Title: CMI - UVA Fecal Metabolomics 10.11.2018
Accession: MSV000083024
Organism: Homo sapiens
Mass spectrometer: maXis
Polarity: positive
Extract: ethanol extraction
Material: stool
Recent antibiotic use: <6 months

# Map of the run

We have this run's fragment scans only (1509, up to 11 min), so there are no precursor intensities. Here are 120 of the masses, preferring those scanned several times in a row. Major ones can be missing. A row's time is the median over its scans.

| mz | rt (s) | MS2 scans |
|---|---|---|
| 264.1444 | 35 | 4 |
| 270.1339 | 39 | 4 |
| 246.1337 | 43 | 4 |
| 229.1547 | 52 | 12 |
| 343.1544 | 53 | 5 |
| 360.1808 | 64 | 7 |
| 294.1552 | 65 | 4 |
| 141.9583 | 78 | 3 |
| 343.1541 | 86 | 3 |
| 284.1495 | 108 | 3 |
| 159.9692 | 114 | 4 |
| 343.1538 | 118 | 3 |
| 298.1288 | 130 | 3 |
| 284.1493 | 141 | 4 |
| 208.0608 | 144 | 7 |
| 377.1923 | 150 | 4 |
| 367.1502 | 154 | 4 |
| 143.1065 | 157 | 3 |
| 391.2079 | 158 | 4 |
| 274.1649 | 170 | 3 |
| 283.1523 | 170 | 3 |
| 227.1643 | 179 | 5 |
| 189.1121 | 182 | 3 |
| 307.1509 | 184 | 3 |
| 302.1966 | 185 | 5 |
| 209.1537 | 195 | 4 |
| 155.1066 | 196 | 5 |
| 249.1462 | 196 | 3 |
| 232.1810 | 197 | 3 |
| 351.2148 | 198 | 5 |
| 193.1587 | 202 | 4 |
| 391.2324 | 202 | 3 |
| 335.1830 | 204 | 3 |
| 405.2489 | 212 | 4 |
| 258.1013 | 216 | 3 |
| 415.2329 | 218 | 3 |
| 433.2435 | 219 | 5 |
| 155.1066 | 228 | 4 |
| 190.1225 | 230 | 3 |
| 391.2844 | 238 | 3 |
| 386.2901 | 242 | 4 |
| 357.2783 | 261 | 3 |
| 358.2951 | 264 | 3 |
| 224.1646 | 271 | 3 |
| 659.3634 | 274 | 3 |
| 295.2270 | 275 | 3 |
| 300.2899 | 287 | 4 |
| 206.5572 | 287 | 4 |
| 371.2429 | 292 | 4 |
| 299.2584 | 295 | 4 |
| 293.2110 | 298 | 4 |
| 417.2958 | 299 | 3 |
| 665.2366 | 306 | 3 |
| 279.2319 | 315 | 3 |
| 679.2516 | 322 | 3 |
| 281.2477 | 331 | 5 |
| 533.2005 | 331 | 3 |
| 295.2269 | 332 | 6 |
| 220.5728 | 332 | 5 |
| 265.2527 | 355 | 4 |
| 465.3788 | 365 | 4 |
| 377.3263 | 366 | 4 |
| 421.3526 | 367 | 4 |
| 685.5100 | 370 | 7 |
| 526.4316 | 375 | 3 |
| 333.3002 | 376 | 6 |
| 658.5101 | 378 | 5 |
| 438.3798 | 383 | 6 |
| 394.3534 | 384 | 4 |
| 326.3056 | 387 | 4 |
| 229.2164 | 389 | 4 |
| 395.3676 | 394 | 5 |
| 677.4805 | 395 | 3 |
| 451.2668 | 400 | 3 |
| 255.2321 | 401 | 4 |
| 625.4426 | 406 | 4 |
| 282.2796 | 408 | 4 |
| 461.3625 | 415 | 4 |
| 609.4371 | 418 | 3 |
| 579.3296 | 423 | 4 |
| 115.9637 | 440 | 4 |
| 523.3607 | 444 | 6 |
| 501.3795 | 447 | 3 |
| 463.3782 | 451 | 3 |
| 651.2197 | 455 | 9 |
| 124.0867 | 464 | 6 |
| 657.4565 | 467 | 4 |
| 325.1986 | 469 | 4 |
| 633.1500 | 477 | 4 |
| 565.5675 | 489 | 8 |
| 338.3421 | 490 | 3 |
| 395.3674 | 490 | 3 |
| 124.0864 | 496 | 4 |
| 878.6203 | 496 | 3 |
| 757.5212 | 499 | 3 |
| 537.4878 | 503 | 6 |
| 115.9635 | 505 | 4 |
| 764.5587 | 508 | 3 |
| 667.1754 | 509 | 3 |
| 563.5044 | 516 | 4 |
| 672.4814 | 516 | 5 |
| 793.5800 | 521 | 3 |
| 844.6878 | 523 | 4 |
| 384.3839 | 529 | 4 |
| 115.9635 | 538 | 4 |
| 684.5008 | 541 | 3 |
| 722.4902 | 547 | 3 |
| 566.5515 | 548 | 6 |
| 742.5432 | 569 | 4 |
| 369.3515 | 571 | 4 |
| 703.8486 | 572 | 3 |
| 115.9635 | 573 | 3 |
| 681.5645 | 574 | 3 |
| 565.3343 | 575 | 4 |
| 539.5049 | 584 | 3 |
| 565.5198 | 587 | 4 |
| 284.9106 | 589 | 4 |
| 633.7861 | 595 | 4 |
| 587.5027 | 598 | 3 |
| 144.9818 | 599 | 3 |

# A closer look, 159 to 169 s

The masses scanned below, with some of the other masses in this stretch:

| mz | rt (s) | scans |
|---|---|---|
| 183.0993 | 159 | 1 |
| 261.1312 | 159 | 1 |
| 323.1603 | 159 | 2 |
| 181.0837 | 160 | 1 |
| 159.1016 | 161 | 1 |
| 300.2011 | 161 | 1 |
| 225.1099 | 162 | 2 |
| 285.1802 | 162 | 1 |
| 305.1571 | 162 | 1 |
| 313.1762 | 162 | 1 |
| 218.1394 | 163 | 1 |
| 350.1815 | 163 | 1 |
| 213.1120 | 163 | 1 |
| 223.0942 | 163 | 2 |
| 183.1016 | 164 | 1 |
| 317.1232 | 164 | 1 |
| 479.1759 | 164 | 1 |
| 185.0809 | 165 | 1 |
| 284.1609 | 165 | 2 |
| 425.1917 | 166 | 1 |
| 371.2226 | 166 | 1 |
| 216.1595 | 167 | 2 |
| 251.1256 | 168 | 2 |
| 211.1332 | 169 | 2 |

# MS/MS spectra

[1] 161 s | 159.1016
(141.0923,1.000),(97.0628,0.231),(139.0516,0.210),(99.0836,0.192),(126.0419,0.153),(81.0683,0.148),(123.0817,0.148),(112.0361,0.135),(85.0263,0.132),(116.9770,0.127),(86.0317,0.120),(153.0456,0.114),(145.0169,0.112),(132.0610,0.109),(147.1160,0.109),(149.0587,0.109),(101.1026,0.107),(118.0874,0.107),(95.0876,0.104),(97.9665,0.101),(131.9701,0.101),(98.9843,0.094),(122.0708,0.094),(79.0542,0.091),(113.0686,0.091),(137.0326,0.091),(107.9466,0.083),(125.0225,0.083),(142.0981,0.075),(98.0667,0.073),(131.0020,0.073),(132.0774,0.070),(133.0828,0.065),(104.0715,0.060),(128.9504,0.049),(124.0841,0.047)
Ion formula probably C8H15O3+. Some main peaks are unassigned, so the spectrum may be mixed.

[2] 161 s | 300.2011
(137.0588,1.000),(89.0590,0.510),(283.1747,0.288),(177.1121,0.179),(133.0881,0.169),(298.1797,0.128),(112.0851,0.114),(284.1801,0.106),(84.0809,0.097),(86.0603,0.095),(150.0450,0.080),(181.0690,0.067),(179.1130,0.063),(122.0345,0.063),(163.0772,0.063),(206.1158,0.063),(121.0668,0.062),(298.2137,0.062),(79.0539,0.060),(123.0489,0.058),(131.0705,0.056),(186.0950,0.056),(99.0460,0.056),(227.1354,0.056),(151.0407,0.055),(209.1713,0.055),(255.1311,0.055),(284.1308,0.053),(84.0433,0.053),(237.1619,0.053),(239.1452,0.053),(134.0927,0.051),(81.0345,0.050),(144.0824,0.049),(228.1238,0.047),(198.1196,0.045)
[M+NH4]+ of C12H26O7, probably Hexaethylene glycol, OCCOCCOCCOCCOCCOCCO. A better scan would help confirm this.
Peak formulas, by exact mass:
  m/z 79.0539 C6H7+
  m/z 89.0590 C4H9O2+
  m/z 131.0705 C6H11O3+
  m/z 137.0588 C8H9O2+
  m/z 283.1747 C12H27O7+ (loss of NH3)
Possible structures for C12H26O7 [M+NH4]+ (probability):
  Hexaethylene glycol, OCCOCCOCCOCCOCCOCCO 77%
  something else 23%

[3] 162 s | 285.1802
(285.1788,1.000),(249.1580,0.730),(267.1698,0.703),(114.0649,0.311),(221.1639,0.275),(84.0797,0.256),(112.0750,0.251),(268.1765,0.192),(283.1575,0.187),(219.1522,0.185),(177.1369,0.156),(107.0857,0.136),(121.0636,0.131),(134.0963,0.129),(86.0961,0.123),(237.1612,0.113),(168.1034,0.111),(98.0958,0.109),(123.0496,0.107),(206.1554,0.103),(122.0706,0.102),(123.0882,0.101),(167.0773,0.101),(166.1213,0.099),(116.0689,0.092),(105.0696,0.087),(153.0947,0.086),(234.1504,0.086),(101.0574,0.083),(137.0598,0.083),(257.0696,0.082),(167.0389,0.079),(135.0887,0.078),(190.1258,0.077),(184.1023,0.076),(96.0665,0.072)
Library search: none. Formula: undetermined. Losses from the precursor: H2O to 267.1698, 2 H2O to 249.1580, CH2O2 + H2O to 221.1639. By mass alone: 137.0598 C8H9O2+, 134.0963 C9H12N+, 122.0706 C6H8N3+, 112.0750 C6H10NO+, 107.0857 C8H11+, 105.0696 C8H9+, 98.0958 C6H12N+, 86.0961 C5H12N+.

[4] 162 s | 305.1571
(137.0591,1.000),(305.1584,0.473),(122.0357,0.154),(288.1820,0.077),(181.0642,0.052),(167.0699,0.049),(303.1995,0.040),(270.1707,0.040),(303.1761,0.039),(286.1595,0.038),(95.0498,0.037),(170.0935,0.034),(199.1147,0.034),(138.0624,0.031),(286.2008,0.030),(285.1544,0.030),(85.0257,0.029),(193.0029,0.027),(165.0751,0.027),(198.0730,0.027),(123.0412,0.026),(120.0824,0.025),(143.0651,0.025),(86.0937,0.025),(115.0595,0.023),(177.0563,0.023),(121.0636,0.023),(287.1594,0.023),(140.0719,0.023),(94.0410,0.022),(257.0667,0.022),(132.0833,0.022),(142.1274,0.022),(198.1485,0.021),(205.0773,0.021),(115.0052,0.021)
Comes out with scan 2, and together they fit one molecule, C12H26O7, as [M+NH4]+ there and [M+Na]+ here. [M+Na]+ of C12H26O7, probably Hexaethylene glycol, OCCOCCOCCOCCOCCOCCO. Another ion of the same compound would help confirm this.
Peak formulas, by exact mass:
  m/z 122.0357 C7H6O2+•
  m/z 137.0591 C8H9O2+
  m/z 167.0699 C9H11O3+
  m/z 305.1584 C12H26NaO7+ precursor

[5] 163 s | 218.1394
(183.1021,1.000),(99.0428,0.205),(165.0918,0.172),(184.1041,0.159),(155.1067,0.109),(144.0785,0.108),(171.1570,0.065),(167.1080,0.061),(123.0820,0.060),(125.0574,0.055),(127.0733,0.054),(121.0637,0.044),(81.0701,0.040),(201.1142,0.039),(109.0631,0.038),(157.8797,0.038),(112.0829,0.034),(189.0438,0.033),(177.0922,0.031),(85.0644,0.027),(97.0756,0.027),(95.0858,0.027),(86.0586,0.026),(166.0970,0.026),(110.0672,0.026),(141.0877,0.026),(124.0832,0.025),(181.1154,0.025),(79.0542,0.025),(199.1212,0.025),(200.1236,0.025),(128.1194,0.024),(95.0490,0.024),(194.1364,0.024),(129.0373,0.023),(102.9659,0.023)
C10H20NO4+; most likely C10H16O4 as [M+NH4]+. No structure assigned. A better scan would help confirm this.
Peak formulas, by exact mass:
  m/z 81.0701 C6H9+ (loss of C4H11NO4)
  m/z 121.0637 C8H9O+
  m/z 155.1067 C9H15O2+ (loss of CH5NO2)
  m/z 183.1021 C10H15O3+ (loss of H2O + NH3)
Possible structures for C10H16O4 [M+NH4]+ (probability):
  6,9-dioxo-decanoic acid, CC(=O)CCC(=O)CCCCC(=O)O 16%
  something else 84%

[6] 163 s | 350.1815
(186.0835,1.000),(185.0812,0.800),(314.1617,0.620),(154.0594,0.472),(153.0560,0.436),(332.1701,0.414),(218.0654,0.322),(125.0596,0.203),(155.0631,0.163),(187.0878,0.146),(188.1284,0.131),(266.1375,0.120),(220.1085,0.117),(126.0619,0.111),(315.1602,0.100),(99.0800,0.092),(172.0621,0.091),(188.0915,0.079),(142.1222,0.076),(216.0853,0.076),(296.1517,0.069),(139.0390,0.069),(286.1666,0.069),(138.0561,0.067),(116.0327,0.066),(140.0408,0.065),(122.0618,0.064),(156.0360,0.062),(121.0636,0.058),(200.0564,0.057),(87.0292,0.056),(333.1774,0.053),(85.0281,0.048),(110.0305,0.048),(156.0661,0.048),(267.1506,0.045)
Ion formula probably C15H28NO8+.

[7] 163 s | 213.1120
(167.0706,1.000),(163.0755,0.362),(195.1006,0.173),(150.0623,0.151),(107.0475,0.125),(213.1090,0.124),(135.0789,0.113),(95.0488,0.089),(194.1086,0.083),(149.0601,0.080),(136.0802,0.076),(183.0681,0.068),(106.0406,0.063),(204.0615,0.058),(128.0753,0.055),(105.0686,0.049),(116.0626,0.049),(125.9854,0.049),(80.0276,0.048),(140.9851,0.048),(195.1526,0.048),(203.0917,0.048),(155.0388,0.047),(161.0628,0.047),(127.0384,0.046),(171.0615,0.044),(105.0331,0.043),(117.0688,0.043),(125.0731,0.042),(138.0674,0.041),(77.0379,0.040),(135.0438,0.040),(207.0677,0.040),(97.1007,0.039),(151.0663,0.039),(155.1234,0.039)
C11H17O4+; most likely C11H16O4 as [M+H]+. No structure assigned. Likely class: Phenols.
Peak formulas, by exact mass:
  m/z 95.0488 C6H7O+ (loss of C5H10O3)
  m/z 105.0331 C7H5O+
  m/z 117.0688 C9H9+
  m/z 127.0384 C6H7O3+ (loss of C5H10O)
  m/z 149.0601 C9H9O2+
  m/z 163.0755 C10H11O2+
  m/z 167.0706 C9H11O3+ (loss of C2H6O)
  m/z 195.1006 C11H15O3+ (loss of H2O)
Possible structures for C11H16O4 [M+H]+ (probability):
  4-(3-hydroxypropyl)-2,6-dimethoxyphenol, COc1cc(CCCO)cc(OC)c1O 31%
  ethyl 3-(2,5-dimethyl-3-oxofuran-2-yl)propanoate, CCOC(=O)CCC1(C)OC(C)=CC1=O 6%
  5-(3-Hydroxypropyl)-2,3-dimethoxyphenol, COc1cc(CCCO)cc(O)c1OC 3%
  something else 60%

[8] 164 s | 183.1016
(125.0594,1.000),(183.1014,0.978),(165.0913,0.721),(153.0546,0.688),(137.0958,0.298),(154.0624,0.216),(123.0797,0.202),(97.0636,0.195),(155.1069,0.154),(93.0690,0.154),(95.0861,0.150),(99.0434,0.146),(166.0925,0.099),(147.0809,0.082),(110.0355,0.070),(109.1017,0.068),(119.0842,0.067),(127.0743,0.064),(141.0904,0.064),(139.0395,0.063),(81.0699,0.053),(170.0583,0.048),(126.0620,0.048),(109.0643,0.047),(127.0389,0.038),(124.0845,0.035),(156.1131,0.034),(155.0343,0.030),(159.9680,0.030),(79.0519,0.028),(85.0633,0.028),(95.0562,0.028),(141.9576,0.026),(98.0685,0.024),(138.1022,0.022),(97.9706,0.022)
Comes out with scan 5, and together they fit one molecule, C10H16O4, as [M+NH4]+ there and [M+H-H2O]+ here. That would make the ion C10H15O3+.
Peak formulas, by exact mass:
  m/z 81.0699 C6H9+ (loss of C4H6O3)
  m/z 93.0690 C7H9+ (loss of C3H6O3)
  m/z 95.0861 C7H11+ (loss of C3H4O3)
  m/z 99.0434 C5H7O2+ (loss of C5H8O)
  m/z 109.0643 C7H9O+ (loss of C3H6O2)
  m/z 109.1017 C8H13+ (loss of C2H2O3)
  m/z 123.0797 C8H11O+ (loss of C2H4O2)
  m/z 125.0594 C7H9O2+ (loss of C3H6O)
  m/z 127.0743 C7H11O2+ (loss of C3H4O)
  m/z 137.0958 C9H13O+ (loss of CH2O2)
  m/z 139.0395 C7H7O3+ (loss of C3H8)
  m/z 141.0904 C8H13O2+ (loss of C2H2O)
  m/z 147.0809 C10H11O+ (loss of 2 H2O)
  m/z 153.0546 C8H9O3+ (loss of C2H6)
  m/z 154.0624 C8H10O3+•
  m/z 155.1069 C9H15O2+ (loss of CO)
  m/z 165.0913 C10H13O2+ (loss of H2O)
  m/z 183.1014 C10H15O3+ precursor

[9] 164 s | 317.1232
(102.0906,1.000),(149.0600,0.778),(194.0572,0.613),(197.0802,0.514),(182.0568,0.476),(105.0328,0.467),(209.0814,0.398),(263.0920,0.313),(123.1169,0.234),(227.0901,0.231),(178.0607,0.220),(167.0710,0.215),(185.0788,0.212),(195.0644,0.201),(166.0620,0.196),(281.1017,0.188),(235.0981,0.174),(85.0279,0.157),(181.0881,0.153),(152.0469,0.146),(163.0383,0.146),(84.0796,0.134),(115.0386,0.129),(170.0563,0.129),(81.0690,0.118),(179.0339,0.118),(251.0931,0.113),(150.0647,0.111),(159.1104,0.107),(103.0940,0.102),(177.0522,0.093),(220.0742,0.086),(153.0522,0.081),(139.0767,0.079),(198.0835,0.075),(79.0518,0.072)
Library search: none. Formula: undetermined. Losses from the precursor: 2 H2O to 281.1017, 3 H2O to 263.0920. By mass alone: 123.1169 C9H15+, 115.0386 C5H7O3+, 105.0328 C7H5O+, 85.0279 C4H5O2+.

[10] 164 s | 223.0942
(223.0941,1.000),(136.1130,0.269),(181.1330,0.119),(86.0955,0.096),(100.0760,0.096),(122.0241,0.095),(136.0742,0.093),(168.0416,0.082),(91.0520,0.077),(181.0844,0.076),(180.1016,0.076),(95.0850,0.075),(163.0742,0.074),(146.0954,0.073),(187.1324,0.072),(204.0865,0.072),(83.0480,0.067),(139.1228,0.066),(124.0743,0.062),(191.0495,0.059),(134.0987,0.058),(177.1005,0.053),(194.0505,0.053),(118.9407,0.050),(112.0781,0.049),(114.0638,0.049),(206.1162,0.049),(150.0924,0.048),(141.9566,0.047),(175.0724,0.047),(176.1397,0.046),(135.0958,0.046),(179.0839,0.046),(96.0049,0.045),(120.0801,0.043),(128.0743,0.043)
Appears at about the same time as scan 5, and the two masses fit one molecule, C10H16O4, as [M+NH4]+ there and [M+Na]+ here. Without that clue: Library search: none. Formula: undetermined. Losses from the precursor: C2H2O to 181.0844, C5H8O4 to 91.0520. By mass alone: 120.0801 C8H10N+, 100.0760 C5H10NO+, 95.0850 C7H11+.

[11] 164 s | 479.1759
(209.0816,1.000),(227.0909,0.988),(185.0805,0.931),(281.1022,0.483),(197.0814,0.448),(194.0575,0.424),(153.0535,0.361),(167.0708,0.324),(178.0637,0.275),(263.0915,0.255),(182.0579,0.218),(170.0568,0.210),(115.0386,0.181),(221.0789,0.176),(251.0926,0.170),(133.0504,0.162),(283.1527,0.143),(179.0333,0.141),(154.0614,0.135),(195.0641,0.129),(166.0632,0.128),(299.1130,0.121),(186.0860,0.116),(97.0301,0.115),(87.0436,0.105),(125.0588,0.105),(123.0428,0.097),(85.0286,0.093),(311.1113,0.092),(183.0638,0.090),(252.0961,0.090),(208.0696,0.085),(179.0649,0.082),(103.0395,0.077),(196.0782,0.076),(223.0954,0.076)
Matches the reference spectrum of Kelampayoside A. Formula C20H30O13, ion [M+H]+, structure COc1cc(OC2OC(COC3OCC(O)(CO)C3O)C(O)C(O)C2O)cc(OC)c1OC. The spectrum does not separate it from 2-[(3,4,5-trihydroxyoxan-2-yl)oxymethyl]-6-(3,4,5-trimethoxyphenoxy)oxane-3,4,5-triol (COc1cc(OC2OC(COC3OCC(O)C(O)C3O)C(O)C(O)C2O)cc(OC)c1OC). Compound class: Organic oxygen compounds > Organooxygen compounds.
Peak formulas, by exact mass:
  m/z 85.0286 C4H5O2+
  m/z 87.0436 C4H7O2+
  m/z 115.0386 C5H7O3+
  m/z 125.0588 C7H9O2+
  m/z 153.0535 C8H9O3+
  m/z 154.0614 C8H10O3+•
  m/z 167.0708 C9H11O3+
  m/z 170.0568 C8H10O4+•
  m/z 182.0579 C9H10O4+•
  m/z 185.0805 C9H13O4+
  m/z 194.0575 C10H10O4+•
  m/z 195.0641 C10H11O4+
  m/z 197.0814 C10H13O4+
  m/z 223.0954 C12H15O4+
  m/z 227.0909 C11H15O5+
  m/z 263.0915 C14H15O5+
  m/z 281.1022 C14H17O6+ (loss of C6H14O7)
  m/z 299.1130 C14H19O7+ (loss of C6H12O6)
  m/z 311.1113 C15H19O7+ (loss of C5H12O6)

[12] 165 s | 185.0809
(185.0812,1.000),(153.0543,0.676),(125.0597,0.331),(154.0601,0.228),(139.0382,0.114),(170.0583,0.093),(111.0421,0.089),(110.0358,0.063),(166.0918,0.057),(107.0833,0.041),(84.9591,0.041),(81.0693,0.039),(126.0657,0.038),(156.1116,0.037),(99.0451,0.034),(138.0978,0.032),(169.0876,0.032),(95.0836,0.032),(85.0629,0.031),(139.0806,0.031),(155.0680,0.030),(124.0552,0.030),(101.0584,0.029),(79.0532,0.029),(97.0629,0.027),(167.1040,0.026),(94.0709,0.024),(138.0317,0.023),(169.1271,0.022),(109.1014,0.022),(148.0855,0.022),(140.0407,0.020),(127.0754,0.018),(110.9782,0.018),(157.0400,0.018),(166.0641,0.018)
Tentatively 3,4,5-Trimethoxyphenol, COc1cc(O)cc(OC)c1OC or a related isomer (C9H12O4, [M+H]+). A better scan would help confirm this.
Peak formulas, by exact mass:
  m/z 79.0532 C6H7+ (loss of C3H6O4)
  m/z 81.0693 C6H9+ (loss of C3H4O4)
  m/z 125.0597 C7H9O2+ (loss of C2H4O2)
  m/z 139.0382 C7H7O3+ (loss of C2H6O)
  m/z 153.0543 C8H9O3+ (loss of CH4O)
  m/z 185.0812 C9H13O4+ precursor
Possible structures for C9H12O4 [M+H]+ (probability):
  3,4,5-Trimethoxyphenol, COc1cc(O)cc(OC)c1OC 32%
  2,4,5-trimethoxyphenol, COc1cc(OC)c(OC)cc1O 8%
  2,3,5-trimethoxyphenol, COc1cc(O)c(OC)c(OC)c1 6%
  something else 54%

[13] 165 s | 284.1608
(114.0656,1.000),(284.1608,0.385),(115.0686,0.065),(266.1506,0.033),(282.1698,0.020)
Ion formula probably C13H22N3O4+. Another ion of the same compound would help confirm this.
Peak formulas, by exact mass:
  m/z 114.0656 C4H8N3O+ (loss of C9H14O3)
  m/z 284.1608 C13H22N3O4+ precursor

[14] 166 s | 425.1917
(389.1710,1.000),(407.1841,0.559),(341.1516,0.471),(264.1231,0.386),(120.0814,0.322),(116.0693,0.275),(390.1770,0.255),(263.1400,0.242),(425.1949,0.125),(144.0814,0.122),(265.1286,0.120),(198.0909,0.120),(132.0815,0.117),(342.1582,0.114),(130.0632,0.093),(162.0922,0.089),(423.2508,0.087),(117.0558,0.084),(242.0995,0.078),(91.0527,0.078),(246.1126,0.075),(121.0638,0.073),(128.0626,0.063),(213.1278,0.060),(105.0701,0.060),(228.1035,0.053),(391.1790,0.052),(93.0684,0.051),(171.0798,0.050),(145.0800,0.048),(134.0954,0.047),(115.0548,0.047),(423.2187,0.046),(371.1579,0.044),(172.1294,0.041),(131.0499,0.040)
C20H29N2O8+; most likely C20H28N2O8 as [M+H]+. No structure assigned. Likely class: Carboxylic acids and derivatives. A better scan would help confirm this.
Peak formulas, by exact mass:
  m/z 105.0701 C8H9+
  m/z 115.0548 C9H7+
  m/z 120.0814 C8H10N+
  m/z 121.0638 C8H9O+
  m/z 132.0815 C9H10N+
  m/z 134.0954 C9H12N+
  m/z 144.0814 C10H10N+
  m/z 171.0798 C12H11O+
  m/z 198.0909 C13H12NO+
  m/z 213.1278 C15H17O+
  m/z 246.1126 C14H16NO3+ (loss of C6H13NO5)
  m/z 264.1231 C14H18NO4+ (loss of C6H11NO4)
  m/z 389.1710 C20H25N2O6+ (loss of 2 H2O)
  m/z 425.1949 C20H29N2O8+ precursor
Possible structures for C20H28N2O8 [M+H]+ (probability):
  O=C(CNC(Cc1ccccc1)C(=O)N1CCCC1C(=O)O)C(O)C(O)C(O)CO (in silico) 10%
  O=C(O)C1CCCN1C(=O)C(Cc1ccccc1)NCC1(O)OC(CO)C(O)C1O (in silico) 3%
  something else 87%

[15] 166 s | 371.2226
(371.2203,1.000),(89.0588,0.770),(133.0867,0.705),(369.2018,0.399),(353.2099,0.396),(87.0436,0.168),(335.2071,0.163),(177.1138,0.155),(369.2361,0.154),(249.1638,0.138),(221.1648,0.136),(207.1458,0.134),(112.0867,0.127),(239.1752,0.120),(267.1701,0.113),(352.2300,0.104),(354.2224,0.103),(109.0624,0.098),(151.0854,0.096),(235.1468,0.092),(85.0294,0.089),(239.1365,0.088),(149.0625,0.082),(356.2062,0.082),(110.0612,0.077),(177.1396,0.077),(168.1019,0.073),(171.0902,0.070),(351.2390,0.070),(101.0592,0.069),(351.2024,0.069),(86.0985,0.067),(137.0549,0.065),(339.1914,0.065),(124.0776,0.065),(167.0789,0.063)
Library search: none. Formula: undetermined. By mass alone: 168.1019 C9H14NO2+, 112.0867 C5H10N3+, 101.0592 C5H9O2+, 87.0436 C4H7O2+.

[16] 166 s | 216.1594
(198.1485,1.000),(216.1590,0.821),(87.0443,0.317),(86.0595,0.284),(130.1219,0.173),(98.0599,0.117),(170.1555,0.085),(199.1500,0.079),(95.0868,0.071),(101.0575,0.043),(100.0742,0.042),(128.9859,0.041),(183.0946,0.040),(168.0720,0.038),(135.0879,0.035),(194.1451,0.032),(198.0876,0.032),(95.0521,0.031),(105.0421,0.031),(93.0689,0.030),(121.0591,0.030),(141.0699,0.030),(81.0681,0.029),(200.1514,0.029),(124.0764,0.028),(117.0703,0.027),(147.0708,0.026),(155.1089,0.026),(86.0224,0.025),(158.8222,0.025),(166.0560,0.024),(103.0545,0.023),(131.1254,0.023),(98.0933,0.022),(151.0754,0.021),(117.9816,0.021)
C11H22NO3+; most likely C11H21NO3 as [M+H]+. No structure assigned. Likely class: Carboxylic acids and derivatives.
Peak formulas, by exact mass:
  m/z 86.0595 C4H8NO+ (loss of C7H14O2)
  m/z 87.0443 C4H7O2+ (loss of C7H15NO)
  m/z 98.0599 C5H8NO+ (loss of C6H14O2)
  m/z 130.1219 C7H16NO+ (loss of C4H6O2)
  m/z 198.1485 C11H20NO2+ (loss of H2O)
  m/z 216.1590 C11H22NO3+ precursor

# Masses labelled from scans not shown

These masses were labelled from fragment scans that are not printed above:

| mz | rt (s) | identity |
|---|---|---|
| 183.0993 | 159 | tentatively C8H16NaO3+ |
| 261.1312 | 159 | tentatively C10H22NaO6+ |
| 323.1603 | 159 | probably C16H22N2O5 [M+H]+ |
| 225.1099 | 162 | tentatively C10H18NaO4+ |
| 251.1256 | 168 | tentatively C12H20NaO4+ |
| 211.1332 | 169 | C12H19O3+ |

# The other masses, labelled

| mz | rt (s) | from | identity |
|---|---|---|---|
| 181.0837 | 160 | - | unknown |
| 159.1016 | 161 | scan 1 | tentatively C8H15O3+ (the spectrum may be mixed) |
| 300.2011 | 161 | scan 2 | likely Hexaethylene glycol, C12H26O7 [M+NH4]+, usually a lab contaminant |
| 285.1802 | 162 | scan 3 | unknown |
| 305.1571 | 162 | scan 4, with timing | probably [M+Na]+ of the molecule that gives 300.2011 (likely Hexaethylene glycol), usually a lab contaminant |
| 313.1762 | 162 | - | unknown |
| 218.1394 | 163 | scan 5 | probably C10H16O4 [M+NH4]+ |
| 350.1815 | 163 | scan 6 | tentatively C15H28NO8+ |
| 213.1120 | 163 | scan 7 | probably C11H16O4 [M+H]+ |
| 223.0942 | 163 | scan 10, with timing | probably [M+Na]+ of the molecule that gives 218.1394 (C10H16O4) |
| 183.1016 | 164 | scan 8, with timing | probably [M+H-H2O]+ of the molecule that gives 218.1394 (C10H16O4) |
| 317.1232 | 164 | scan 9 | unknown |
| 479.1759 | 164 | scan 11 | putatively Kelampayoside A or an isomer, C20H30O13 [M+H]+ |
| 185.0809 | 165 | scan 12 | tentatively 3,4,5-Trimethoxyphenol or an isomer, C9H12O4 [M+H]+ |
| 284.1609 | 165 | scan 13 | tentatively C13H22N3O4+ |
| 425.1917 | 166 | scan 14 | probably C20H28N2O8 [M+H]+ |
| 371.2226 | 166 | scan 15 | unknown |
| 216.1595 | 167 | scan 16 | probably C11H21NO3 [M+H]+ |

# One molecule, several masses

- At 161 s, 2 masses probably come from one molecule, likely Hexaethylene glycol (C12H26O7), usually a lab contaminant: 300.2011 [M+NH4]+ and 305.1571 [M+Na]+.
- At 163 s, 3 masses probably come from one molecule, C10H16O4: 218.1394 [M+NH4]+, 223.0942 [M+Na]+ and 183.1016 [M+H-H2O]+.